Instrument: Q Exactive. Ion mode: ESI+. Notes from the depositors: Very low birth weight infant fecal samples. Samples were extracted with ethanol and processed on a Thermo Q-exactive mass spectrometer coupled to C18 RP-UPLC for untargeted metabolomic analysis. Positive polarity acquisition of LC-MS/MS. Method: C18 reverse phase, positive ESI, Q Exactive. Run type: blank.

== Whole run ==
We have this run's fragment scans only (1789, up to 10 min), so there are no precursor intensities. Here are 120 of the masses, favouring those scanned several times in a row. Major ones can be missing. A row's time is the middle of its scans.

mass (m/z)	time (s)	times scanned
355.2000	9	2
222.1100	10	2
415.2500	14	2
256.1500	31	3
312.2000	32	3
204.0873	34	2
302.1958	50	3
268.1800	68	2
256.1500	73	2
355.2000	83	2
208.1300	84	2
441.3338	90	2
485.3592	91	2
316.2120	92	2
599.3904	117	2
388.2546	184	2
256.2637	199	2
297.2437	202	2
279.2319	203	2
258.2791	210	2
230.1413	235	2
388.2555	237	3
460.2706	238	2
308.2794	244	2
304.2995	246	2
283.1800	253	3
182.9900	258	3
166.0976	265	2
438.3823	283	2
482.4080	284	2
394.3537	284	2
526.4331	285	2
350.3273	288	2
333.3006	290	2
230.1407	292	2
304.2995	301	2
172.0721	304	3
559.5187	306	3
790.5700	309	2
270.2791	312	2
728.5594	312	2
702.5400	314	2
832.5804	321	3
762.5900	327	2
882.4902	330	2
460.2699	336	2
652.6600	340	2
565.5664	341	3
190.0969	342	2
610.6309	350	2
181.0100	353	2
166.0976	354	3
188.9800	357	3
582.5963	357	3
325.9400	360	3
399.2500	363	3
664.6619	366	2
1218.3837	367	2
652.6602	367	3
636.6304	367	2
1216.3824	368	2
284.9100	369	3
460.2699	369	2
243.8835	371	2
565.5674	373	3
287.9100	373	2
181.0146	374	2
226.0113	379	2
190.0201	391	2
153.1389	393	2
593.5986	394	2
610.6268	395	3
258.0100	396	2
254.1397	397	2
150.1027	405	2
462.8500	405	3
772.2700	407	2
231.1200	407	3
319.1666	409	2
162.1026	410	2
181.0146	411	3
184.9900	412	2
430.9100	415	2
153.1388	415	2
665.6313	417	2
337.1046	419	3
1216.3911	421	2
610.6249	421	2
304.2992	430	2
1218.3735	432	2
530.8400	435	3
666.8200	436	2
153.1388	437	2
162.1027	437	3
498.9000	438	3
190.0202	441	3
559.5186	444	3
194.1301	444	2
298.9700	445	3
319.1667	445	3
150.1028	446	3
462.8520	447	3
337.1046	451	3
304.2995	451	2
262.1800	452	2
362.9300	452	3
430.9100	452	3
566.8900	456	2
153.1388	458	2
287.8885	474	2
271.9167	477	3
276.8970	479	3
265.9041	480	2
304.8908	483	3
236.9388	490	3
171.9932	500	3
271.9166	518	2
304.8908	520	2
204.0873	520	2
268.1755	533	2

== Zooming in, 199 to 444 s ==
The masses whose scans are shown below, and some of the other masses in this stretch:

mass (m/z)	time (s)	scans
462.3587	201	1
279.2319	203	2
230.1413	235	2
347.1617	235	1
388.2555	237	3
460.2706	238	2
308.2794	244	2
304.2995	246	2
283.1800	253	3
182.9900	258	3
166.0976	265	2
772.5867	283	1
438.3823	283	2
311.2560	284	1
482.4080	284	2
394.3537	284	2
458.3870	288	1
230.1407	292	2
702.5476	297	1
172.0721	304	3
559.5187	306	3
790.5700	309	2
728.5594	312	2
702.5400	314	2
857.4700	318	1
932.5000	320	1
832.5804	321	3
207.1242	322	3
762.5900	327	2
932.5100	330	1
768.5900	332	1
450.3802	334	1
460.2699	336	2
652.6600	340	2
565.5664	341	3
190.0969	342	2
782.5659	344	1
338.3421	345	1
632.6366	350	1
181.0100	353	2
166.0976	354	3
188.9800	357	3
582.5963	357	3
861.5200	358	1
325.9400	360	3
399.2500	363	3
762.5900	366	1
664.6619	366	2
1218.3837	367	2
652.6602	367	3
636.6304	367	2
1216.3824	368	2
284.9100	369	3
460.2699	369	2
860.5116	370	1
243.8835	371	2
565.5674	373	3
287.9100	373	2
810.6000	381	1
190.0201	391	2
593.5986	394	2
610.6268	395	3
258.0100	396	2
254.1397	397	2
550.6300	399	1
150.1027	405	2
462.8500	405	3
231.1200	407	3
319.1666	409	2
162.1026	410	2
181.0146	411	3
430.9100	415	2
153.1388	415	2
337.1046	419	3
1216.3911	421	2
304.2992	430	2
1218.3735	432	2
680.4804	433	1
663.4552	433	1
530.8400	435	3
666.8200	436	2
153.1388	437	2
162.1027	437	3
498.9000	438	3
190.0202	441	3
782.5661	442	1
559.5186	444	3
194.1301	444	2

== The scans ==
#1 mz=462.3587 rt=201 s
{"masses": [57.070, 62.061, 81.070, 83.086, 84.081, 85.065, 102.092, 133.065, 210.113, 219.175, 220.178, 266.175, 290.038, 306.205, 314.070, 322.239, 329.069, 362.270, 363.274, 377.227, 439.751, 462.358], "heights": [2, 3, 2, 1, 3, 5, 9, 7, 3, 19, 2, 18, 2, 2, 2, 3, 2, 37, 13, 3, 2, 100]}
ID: Likely formula C28H47NO4 ([M+H]+, ion C28H48NO4+).
Peak formulas, by exact mass:
- 57.070: C4H9+
- 62.061: C2H8NO+
- 81.070: C6H9+
- 83.086: C6H11+
- 84.081: C5H10N+
- 85.065: C5H9O+
- 102.092: C5H12NO+
- 133.065: C9H9O+
- 210.113: C11H16NO3+
- 219.175: C15H23O+
- 266.175: C15H24NO3+ loss of C13H24O
- 306.205: C18H28NO3+ loss of C10H20O
- 322.239: C19H32NO3+ loss of C9H16O
- 362.270: C22H36NO3+ loss of C6H12O
- 462.358: C28H48NO4+ (precursor)
Possible structures for C28H47NO4 [M+H]+ (probability):
- CC(C)(C)c1cc(CCC(=O)OCCN2C(C)(C)CC(O)CC2(C)C)cc(C(C)(C)C)c1O (in silico) 0.18
- CC(C)(C)c1cc(CCC(=O)OC2CC(C)(C)N(CCO)C(C)(C)C2)cc(C(C)(C)C)c1O 0.06
- CCCCc1cc(CCC(=O)OCCN2C(C)(C)CC(O)CC2(C)C)cc(CCCC)c1O 0.05
- not listed 0.71

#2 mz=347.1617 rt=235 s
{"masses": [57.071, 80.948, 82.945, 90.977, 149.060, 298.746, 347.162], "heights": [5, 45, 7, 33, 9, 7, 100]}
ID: Tentative composition C18H28KO4+. Another ion of the same compound would help confirm this.

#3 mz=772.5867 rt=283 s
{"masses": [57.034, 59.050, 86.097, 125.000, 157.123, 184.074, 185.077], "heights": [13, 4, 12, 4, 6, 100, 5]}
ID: Composition C43H83NO8P+; not identified further.
Peak formulas, by exact mass:
- 57.034: C3H5O+
- 86.097: C5H12N+
- 125.000: C2H6O4P+
- 157.123: C9H17O2+
- 184.074: C5H15NO4P+

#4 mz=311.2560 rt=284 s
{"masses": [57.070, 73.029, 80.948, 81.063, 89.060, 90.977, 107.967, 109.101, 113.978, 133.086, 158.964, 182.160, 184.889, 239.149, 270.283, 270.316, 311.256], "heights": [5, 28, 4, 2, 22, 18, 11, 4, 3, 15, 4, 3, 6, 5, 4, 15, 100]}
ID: Likely formula C17H36O3 ([M+Na]+, ion C17H36NaO3+). Another ion of the same compound would help confirm this.
Peak formulas, by exact mass:
- 57.070: C4H9+
- 73.029: C3H5O2+
- 109.101: C8H13+
- 311.256: C17H36NaO3+ (precursor)

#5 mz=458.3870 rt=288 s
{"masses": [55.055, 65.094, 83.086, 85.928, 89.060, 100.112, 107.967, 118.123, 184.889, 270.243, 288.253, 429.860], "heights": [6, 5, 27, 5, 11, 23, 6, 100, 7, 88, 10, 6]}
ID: Likely formula C26H51NO5 ([M+H]+, ion C26H52NO5+).
Peak formulas, by exact mass:
- 55.055: C4H7+
- 83.086: C6H11+
- 100.112: C6H14N+
- 118.123: C6H16NO+
- 270.243: C16H32NO2+ loss of C10H20O3
- 288.253: C16H34NO3+ loss of C10H18O2

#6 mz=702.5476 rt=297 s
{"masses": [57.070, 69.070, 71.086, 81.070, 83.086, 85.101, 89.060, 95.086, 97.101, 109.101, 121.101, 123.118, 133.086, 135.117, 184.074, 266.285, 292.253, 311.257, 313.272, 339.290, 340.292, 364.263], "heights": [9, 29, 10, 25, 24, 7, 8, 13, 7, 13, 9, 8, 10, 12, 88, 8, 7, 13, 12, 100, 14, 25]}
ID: Probably PE O-34:2, C39H76NO7P, as [M+H]+.
Peak formulas, by exact mass:
- 57.070: C4H9+
- 69.070: C5H9+
- 71.086: C5H11+
- 81.070: C6H9+
- 83.086: C6H11+
- 85.101: C6H13+
- 95.086: C7H11+
- 97.101: C7H13+
- 109.101: C8H13+
- 121.101: C9H13+
- 123.118: C9H15+
- 135.117: C10H15+
- 184.074: C5H15NO4P+
- 266.285: C18H36N+
- 311.257: C19H35O3+
- 339.290: C21H39O3+

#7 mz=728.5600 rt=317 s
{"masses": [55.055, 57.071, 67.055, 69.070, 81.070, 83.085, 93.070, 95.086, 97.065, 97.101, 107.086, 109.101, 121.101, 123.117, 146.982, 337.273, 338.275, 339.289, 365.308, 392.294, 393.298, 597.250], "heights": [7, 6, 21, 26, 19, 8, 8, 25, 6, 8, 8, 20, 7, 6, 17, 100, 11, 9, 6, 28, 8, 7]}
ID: Composition C41H79NO7P+; not identified further.
Peak formulas, by exact mass:
- 55.055: C4H7+
- 57.071: C4H9+
- 67.055: C5H7+
- 69.070: C5H9+
- 81.070: C6H9+
- 83.085: C6H11+
- 93.070: C7H9+
- 95.086: C7H11+
- 97.065: C6H9O+
- 97.101: C7H13+
- 107.086: C8H11+
- 109.101: C8H13+
- 121.101: C9H13+
- 123.117: C9H15+
- 337.273: C21H37O3+
- 339.289: C21H39O3+

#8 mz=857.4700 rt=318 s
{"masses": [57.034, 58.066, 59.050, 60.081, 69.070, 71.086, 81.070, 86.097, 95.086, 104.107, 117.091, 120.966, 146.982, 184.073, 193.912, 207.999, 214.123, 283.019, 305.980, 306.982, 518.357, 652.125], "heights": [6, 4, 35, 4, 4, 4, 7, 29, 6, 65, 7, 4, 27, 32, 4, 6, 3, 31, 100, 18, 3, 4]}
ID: Fragments with one fitting formula: 104.107 C5H14NO+, 95.086 C7H11+, 86.097 C5H12N+, 81.070 C6H9+, 59.050 C3H7O+, 57.034 C3H5O+.

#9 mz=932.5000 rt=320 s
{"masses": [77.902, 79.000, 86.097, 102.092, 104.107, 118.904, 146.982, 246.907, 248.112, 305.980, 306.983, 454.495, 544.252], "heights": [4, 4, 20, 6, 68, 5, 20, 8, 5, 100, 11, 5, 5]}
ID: Fragments with one fitting formula: 104.107 C5H14NO+, 102.092 C5H12NO+, 86.097 C5H12N+.

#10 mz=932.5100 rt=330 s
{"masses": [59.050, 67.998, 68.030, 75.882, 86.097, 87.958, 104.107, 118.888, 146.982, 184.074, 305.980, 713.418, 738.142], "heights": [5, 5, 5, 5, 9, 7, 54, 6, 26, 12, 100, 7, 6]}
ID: Fragments with one fitting formula: 104.107 C5H14NO+, 86.097 C5H12N+, 59.050 C3H7O+.

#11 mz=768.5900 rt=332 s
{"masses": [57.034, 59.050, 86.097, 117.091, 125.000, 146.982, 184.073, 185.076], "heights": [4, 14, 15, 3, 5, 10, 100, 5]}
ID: Composition C44H83NO7P+; not identified further.
Peak formulas, by exact mass:
- 59.050: C3H7O+
- 86.097: C5H12N+
- 125.000: C2H6O4P+
- 184.073: C5H15NO4P+

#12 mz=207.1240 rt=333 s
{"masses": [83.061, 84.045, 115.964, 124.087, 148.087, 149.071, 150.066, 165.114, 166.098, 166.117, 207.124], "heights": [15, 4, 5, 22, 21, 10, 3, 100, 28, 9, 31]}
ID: Composition C10H15N4O+; not identified further.
Peak formulas, by exact mass:
- 83.061: C4H7N2+ loss of C6H8N2O
- 124.087: C6H10N3+ loss of C4H5NO
- 148.087: C8H10N3+ loss of C2H5NO
- 149.071: C8H9N2O+ loss of C2H6N2
- 165.114: C8H13N4+ loss of C2H2O
- 166.098: C8H12N3O+ loss of C2H3N
- 207.124: C10H15N4O+ (precursor)

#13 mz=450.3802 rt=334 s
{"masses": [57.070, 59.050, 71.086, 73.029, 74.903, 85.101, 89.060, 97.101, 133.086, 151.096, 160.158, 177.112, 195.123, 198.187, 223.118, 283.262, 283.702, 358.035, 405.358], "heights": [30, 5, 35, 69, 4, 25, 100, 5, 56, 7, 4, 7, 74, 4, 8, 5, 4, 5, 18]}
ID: Likely formula C24H48O6 ([M+NH4]+, ion C24H52NO6+). Likely class: Carboxylic acids and derivatives.
Peak formulas, by exact mass:
- 57.070: C4H9+
- 59.050: C3H7O+
- 71.086: C5H11+
- 73.029: C3H5O2+
- 85.101: C6H13+
- 97.101: C7H13+
- 151.096: C6H15O4+
- 195.123: C8H19O5+
- 223.118: C9H19O6+
- 405.358: C23H49O5+ loss of CH3NO
Possible structures for C24H48O6 [M+NH4]+ (probability):
- CCCCCCCCCCCCCCCOCCOCCOCCOCCOC=O (in silico) 0.20
- not listed 0.80

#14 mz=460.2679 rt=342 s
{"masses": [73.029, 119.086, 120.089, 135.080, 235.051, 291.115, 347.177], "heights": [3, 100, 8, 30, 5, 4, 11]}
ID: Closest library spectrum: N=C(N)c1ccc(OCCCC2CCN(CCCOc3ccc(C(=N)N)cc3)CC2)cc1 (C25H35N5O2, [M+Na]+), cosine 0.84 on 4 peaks; too weak to name it. Fragments with one fitting formula: 119.086 C9H11+.

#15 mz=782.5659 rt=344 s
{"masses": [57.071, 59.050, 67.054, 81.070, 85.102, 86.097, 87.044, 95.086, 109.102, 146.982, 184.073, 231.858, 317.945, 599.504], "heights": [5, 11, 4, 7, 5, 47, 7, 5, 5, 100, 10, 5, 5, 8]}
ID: Tentative composition C42H82NNaO8P+.
Peak formulas, by exact mass:
- 57.071: C4H9+
- 59.050: C3H7O+
- 67.054: C5H7+
- 81.070: C6H9+
- 85.102: C6H13+
- 86.097: C5H12N+
- 87.044: C4H7O2+
- 95.086: C7H11+
- 109.102: C8H13+
- 146.982: C2H5NaO4P+

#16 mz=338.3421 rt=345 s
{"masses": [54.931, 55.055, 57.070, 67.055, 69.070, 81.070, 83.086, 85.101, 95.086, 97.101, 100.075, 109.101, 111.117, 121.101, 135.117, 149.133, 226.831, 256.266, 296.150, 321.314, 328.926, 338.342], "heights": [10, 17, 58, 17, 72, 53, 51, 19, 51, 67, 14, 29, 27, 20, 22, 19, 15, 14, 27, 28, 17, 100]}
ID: [M+H]+ of FA 22:1 amide, C22H43NO.
Peak formulas, by exact mass:
- 55.055: C4H7+
- 57.070: C4H9+
- 67.055: C5H7+
- 69.070: C5H9+
- 81.070: C6H9+
- 83.086: C6H11+
- 85.101: C6H13+
- 95.086: C7H11+
- 97.101: C7H13+
- 100.075: C5H10NO+
- 109.101: C8H13+
- 111.117: C8H15+
- 121.101: C9H13+
- 135.117: C10H15+
- 149.133: C11H17+
- 321.314: C22H41O+ loss of NH3
- 338.342: C22H44NO+ (precursor)

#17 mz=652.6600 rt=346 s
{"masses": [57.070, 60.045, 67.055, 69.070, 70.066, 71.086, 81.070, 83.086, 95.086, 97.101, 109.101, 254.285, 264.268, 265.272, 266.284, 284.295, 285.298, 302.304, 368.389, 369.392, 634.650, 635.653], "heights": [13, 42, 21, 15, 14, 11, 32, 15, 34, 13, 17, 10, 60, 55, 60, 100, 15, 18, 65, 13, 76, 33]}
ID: C42H85NO3, [M+H]+: Cer 42:0;O2 or an isomer (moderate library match).
Peak formulas, by exact mass:
- 95.086: C7H11+
- 97.101: C7H13+
- 109.101: C8H13+
- 254.285: C17H36N+
- 266.284: C18H36N+
- 284.295: C18H38NO+
- 368.389: C24H50NO+
- 634.650: C42H84NO2+ loss of H2O

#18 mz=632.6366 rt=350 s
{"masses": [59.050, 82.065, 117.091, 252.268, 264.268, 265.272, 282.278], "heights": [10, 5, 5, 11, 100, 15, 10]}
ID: Cer 18:1;O2/24:0, C42H83NO3, [M+H-H2O]+; ceramide by its class-specific fragments.
Peak formulas, by exact mass:
- 59.050: C3H7O+
- 82.065: C5H8N+
- 117.091: C6H13O2+
- 252.268: C17H34N+
- 264.268: C18H34N+
- 282.278: C18H36NO+

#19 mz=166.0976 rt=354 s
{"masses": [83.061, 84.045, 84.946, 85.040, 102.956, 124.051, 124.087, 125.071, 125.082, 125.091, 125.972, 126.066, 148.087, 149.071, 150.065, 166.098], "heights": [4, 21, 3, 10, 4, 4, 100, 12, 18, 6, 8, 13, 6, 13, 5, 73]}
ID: Composition C8H12N3O+; not identified further.
Peak formulas, by exact mass:
- 83.061: C4H7N2+ loss of C4H5NO
- 84.045: C4H6NO+ loss of C4H6N2
- 85.040: C3H5N2O+ loss of C5H7N
- 124.087: C6H10N3+ loss of C2H2O
- 125.071: C6H9N2O+ loss of C2H3N
- 126.066: C5H8N3O+ loss of C3H4
- 148.087: C8H10N3+ loss of H2O
- 149.071: C8H9N2O+ loss of NH3
- 166.098: C8H12N3O+ (precursor)

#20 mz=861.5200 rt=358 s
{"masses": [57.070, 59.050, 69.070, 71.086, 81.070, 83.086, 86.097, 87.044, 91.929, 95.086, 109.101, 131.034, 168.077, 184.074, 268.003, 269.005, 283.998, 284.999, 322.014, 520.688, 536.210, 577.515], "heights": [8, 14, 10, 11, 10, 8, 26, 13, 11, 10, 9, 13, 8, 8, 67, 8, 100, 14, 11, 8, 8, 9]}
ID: Fragments with one fitting formula: 109.101 C8H13+, 95.086 C7H11+, 87.044 C4H7O2+, 86.097 C5H12N+, 83.086 C6H11+, 81.070 C6H9+, 71.086 C5H11+, 69.070 C5H9+, 59.050 C3H7O+, 57.070 C4H9+.

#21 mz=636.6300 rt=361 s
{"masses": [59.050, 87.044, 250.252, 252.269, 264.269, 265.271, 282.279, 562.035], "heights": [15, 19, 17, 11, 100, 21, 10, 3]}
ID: Level 3: Cer 18:1;O2/23:0 | C41H81NO3 | [M+H]+.
Peak formulas, by exact mass:
- 59.050: C3H7O+
- 87.044: C4H7O2+
- 250.252: C17H32N+
- 252.269: C17H34N+
- 264.269: C18H34N+
- 282.279: C18H36NO+

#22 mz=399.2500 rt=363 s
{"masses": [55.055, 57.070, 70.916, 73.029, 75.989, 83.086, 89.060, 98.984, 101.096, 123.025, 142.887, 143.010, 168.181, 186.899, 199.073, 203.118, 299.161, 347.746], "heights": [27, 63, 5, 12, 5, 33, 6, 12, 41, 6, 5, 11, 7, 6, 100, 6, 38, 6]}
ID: [M+H]+ of C18H39O7P: Tri(butoxyethyl)phosphate, CCCCOCCOP(=O)(OCCOCCCC)OCCOCCCC.
Peak formulas, by exact mass:
- 55.055: C4H7+
- 57.070: C4H9+
- 73.029: C3H5O2+
- 83.086: C6H11+
- 89.060: C4H9O2+
- 98.984: H4O4P+
- 101.096: C6H13O+
- 143.010: C2H8O5P+
- 199.073: C6H16O5P+
- 299.161: C12H28O6P+ loss of C6H12O
Possible structures for C18H39O7P [M+H]+ (probability):
- Tri(butoxyethyl)phosphate, CCCCOCCOP(=O)(OCCOCCCC)OCCOCCCC 0.95
- not listed 0.05

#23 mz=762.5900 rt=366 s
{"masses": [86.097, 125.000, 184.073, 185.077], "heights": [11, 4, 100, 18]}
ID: Probably PC 34:1, C42H82NO8P, as [M+H]+. What was isolated is the M+2 isotope of that ion.

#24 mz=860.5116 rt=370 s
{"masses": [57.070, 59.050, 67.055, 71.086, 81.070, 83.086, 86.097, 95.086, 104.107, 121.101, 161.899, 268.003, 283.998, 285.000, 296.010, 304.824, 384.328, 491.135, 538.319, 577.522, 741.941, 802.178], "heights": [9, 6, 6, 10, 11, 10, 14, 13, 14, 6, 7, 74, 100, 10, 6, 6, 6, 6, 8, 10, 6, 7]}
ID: Fragments with one fitting formula: 121.101 C9H13+, 104.107 C5H14NO+, 95.086 C7H11+, 86.097 C5H12N+, 83.086 C6H11+, 81.070 C6H9+, 71.086 C5H11+, 67.055 C5H7+, 59.050 C3H7O+, 57.070 C4H9+.

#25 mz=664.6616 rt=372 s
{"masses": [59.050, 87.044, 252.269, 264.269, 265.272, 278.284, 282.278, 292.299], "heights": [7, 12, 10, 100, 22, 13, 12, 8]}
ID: Fragments are those of a ceramide. Mass fits Cer 18:1;O2/25:0, C43H85NO3, as [M+H]+.
Peak formulas, by exact mass:
- 59.050: C3H7O+
- 87.044: C4H7O2+
- 252.269: C17H34N+
- 264.269: C18H34N+
- 278.284: C19H36N+
- 282.278: C18H36NO+
- 292.299: C20H38N+

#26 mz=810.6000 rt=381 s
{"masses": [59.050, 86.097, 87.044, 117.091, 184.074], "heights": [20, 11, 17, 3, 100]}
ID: [M+H]+ of PC 38:4, C46H84NO8P (rule-based lipid annotation).
Peak formulas, by exact mass:
- 59.050: C3H7O+
- 86.097: C5H12N+
- 87.044: C4H7O2+
- 184.074: C5H15NO4P+

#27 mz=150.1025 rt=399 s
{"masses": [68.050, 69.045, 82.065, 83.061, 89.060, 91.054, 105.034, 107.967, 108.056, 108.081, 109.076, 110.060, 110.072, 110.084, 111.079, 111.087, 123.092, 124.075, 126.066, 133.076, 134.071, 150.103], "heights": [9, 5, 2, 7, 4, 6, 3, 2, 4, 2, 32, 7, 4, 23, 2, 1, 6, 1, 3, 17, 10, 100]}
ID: Composition C8H12N3+; not identified further.
Peak formulas, by exact mass:
- 68.050: C4H6N+ loss of C4H6N2
- 69.045: C3H5N2+ loss of C5H7N
- 82.065: C5H8N+ loss of C3H4N2
- 83.061: C4H7N2+ loss of C4H5N
- 91.054: C7H7+ loss of CH5N3
- 108.056: C5H6N3+ loss of C3H6
- 108.081: C7H10N+ loss of CH2N2
- 109.076: C6H9N2+ loss of C2H3N
- 123.092: C7H11N2+ loss of HCN
- 133.076: C8H9N2+ loss of NH3
- 134.071: C7H8N3+ loss of CH4
- 150.103: C8H12N3+ (precursor)

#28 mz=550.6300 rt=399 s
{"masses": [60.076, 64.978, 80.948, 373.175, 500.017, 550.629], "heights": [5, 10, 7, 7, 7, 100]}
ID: Tentative composition C38H80N+.

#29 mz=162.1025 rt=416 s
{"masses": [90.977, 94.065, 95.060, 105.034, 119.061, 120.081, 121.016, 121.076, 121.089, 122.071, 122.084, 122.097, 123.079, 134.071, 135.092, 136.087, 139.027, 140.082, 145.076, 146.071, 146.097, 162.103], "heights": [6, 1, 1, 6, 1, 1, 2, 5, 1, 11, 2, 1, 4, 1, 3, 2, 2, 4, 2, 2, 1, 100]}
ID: Composition C9H12N3+; not identified further.
Peak formulas, by exact mass:
- 94.065: C6H8N+ loss of C3H4N2
- 95.060: C5H7N2+ loss of C4H5N
- 119.061: C7H7N2+ loss of C2H5N
- 120.081: C8H10N+ loss of CH2N2
- 121.076: C7H9N2+ loss of C2H3N
- 122.071: C6H8N3+ loss of C3H4
- 122.084: C7H10N2+•
- 122.097: C8H12N+ loss of CN2
- 123.079: C6H9N3+•
- 134.071: C7H8N3+ loss of C2H4
- 135.092: C8H11N2+ loss of HCN
- 136.087: C7H10N3+ loss of C2H2
- 145.076: C9H9N2+ loss of NH3
- 146.071: C8H8N3+ loss of CH4
- 162.103: C9H12N3+ (precursor)

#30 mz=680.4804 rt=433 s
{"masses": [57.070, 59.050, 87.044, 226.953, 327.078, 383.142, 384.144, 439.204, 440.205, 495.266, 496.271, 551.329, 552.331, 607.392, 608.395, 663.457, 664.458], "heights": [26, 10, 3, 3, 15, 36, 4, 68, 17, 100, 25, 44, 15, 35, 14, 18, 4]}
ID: Likely Tris(2,4-di-tert-butylphenyl)phosphate, CC(C)(C)c1ccc(OP(=O)(Oc2ccc(C(C)(C)C)cc2C(C)(C)C)Oc2ccc(C(C)(C)C)cc2C(C)(C)C)c(C(C)(C)C)c1 (C42H63O4P, [M+NH4]+).
Peak formulas, by exact mass:
- 57.070: C4H9+
- 59.050: C3H7O+
- 327.078: C18H16O4P+
- 383.142: C22H24O4P+
- 439.204: C26H32O4P+
- 495.266: C30H40O4P+ loss of C12H27N
- 551.329: C34H48O4P+ loss of C8H19N
- 607.392: C38H56O4P+ loss of C4H11N
- 663.457: C42H64O4P+ loss of NH3
Possible structures for C42H63O4P [M+NH4]+ (probability):
- Tris(2,4-di-tert-butylphenyl)phosphate, CC(C)(C)c1ccc(OP(=O)(Oc2ccc(C(C)(C)C)cc2C(C)(C)C)Oc2ccc(C(C)(C)C)cc2C(C)(C)C)c(C(C)(C)C)c1 0.85
- not listed 0.15

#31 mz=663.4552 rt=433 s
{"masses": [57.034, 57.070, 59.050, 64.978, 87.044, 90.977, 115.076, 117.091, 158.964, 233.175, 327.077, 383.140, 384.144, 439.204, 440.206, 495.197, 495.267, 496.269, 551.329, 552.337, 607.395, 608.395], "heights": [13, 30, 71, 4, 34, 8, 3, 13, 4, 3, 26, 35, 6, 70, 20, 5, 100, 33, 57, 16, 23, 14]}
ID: Appears at about the same time as scan 30, and together they fit one molecule, C42H63O4P, as [M+NH4]+ there and [M+H]+ here. Formula C42H63O4P, ion [M+H]+. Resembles Tris(2,4-di-tert-butylphenyl)phosphate (c1cc(C(C)(C)C)cc(C(C)(C)C)c1OP(=O)(Oc1ccc(C(C)(C)C)cc1C(C)(C)C)Oc1ccc(C(C)(C)C)cc1C(C)(C)C) but not peak for peak; possibly an isomer.
Peak formulas, by exact mass:
- 327.077: C18H16O4P+
- 383.140: C22H24O4P+
- 439.204: C26H32O4P+
- 495.267: C30H40O4P+ loss of C12H24
- 551.329: C34H48O4P+ loss of C8H16
- 552.337: C34H49O4P+•
- 607.395: C38H56O4P+ loss of C4H8

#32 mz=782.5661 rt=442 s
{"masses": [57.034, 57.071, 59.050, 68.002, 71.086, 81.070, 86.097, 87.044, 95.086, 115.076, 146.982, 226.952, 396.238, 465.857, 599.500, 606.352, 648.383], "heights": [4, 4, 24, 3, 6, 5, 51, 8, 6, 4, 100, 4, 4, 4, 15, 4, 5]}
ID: A weak lead: PC 34:1, C42H82NO8P, [M+Na]+.
Peak formulas, by exact mass:
- 57.034: C3H5O+
- 59.050: C3H7O+
- 71.086: C5H11+
- 81.070: C6H9+
- 86.097: C5H12N+
- 87.044: C4H7O2+
- 95.086: C7H11+
- 115.076: C6H11O2+
- 146.982: C2H5NaO4P+
- 599.500: C37H68NaO4+ loss of C5H14NO4P

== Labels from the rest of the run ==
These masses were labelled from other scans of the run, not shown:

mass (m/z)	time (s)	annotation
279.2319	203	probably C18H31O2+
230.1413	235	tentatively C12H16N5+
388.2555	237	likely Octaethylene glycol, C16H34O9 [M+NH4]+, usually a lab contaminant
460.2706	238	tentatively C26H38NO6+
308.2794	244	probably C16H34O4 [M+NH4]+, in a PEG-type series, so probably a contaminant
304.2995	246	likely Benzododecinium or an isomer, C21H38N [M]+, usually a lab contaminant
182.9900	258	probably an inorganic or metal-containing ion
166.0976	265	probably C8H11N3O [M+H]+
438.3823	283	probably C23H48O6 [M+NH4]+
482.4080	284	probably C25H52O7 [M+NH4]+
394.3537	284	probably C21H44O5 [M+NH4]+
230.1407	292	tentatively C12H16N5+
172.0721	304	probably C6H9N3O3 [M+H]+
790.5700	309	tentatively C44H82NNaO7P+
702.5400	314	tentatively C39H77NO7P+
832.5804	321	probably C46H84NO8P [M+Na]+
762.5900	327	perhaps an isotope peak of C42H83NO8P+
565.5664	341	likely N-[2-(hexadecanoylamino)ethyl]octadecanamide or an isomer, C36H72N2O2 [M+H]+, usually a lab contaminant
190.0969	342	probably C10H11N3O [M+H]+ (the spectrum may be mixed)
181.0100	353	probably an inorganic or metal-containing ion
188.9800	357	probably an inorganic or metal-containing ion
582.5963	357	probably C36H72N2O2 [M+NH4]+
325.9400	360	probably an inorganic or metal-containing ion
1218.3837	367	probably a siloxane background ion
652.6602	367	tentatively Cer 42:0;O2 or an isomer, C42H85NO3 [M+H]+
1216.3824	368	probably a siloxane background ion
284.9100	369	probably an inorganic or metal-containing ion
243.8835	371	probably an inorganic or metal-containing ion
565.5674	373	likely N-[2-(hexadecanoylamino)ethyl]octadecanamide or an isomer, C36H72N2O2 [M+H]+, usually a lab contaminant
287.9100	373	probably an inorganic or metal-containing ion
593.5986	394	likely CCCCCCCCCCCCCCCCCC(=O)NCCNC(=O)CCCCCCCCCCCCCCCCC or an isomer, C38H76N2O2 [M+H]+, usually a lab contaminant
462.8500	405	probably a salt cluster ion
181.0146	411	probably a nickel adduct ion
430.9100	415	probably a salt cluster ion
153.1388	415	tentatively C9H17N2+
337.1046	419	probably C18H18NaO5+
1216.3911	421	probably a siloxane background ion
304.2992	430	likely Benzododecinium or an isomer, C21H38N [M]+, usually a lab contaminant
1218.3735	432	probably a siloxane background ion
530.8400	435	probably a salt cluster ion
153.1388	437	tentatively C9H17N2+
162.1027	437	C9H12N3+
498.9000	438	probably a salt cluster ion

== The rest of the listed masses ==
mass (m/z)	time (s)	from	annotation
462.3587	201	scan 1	probably C28H47NO4 [M+H]+
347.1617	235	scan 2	tentatively C18H28KO4+
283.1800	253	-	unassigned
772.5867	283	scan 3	C43H83NO8P+
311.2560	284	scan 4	probably C17H36O3 [M+Na]+
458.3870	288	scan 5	probably C26H51NO5 [M+H]+
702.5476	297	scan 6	likely PE O-34:2, C39H76NO7P [M+H]+
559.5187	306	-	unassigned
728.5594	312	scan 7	C41H79NO7P+
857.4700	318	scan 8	unassigned
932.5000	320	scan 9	unassigned
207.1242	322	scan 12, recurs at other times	C10H15N4O+ (perhaps background, or a peak's tail)
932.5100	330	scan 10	unassigned
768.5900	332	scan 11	C44H83NO7P+
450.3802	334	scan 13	probably C24H48O6 [M+NH4]+
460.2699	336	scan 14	unassigned
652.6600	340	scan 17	tentatively Cer 42:0;O2 or an isomer, C42H85NO3 [M+H]+
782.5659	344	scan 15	tentatively C42H82NNaO8P+
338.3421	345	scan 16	FA 22:1 amide, C22H43NO [M+H]+, usually a lab contaminant
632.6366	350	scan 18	Cer 18:1;O2/24:0, C42H83NO3 [M+H-H2O]+
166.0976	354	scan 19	C8H12N3O+
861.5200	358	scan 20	unassigned
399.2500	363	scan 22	Tri(butoxyethyl)phosphate, C18H39O7P [M+H]+, usually a lab contaminant
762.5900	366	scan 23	perhaps an isotope peak of C42H83NO8P+
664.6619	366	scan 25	Cer 18:1;O2/25:0, C43H85NO3 [M+H]+
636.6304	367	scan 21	Cer 18:1;O2/23:0, C41H81NO3 [M+H]+
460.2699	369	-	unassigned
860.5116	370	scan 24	unassigned
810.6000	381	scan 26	PC 38:4, C46H84NO8P [M+H]+
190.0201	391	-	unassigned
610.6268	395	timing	probably [M+NH4]+ of the molecule that gives 593.5986 (C38H76N2O2), usually a lab contaminant
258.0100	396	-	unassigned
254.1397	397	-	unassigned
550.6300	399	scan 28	tentatively C38H80N+
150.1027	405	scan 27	C8H12N3+
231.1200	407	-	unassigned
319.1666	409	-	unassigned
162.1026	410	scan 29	C9H12N3+
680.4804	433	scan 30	likely Tris(2,4-di-tert-butylphenyl)phosphate, C42H63O4P [M+NH4]+, usually a lab contaminant
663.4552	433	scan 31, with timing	probably [M+H]+ of the molecule that gives 680.4804 (likely Tris(2,4-di-tert-butylphenyl)phosphate), usually a lab contaminant
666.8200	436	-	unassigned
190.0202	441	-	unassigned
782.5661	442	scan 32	tentatively PC 34:1, C42H82NO8P [M+Na]+
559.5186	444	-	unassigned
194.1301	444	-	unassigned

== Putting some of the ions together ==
- At 394 s, 2 masses probably come from one molecule, likely CCCCCCCCCCCCCCCCCC(=O)NCCNC(=O)CCCCCCCCCCCCCCCCC or an isomer (C38H76N2O2), usually a lab contaminant: 593.5986 [M+H]+ and 610.6268 [M+NH4]+.
- At 433 s, 2 masses probably come from one molecule, likely Tris(2,4-di-tert-butylphenyl)phosphate (C42H63O4P), usually a lab contaminant: 680.4804 [M+NH4]+ and 663.4552 [M+H]+.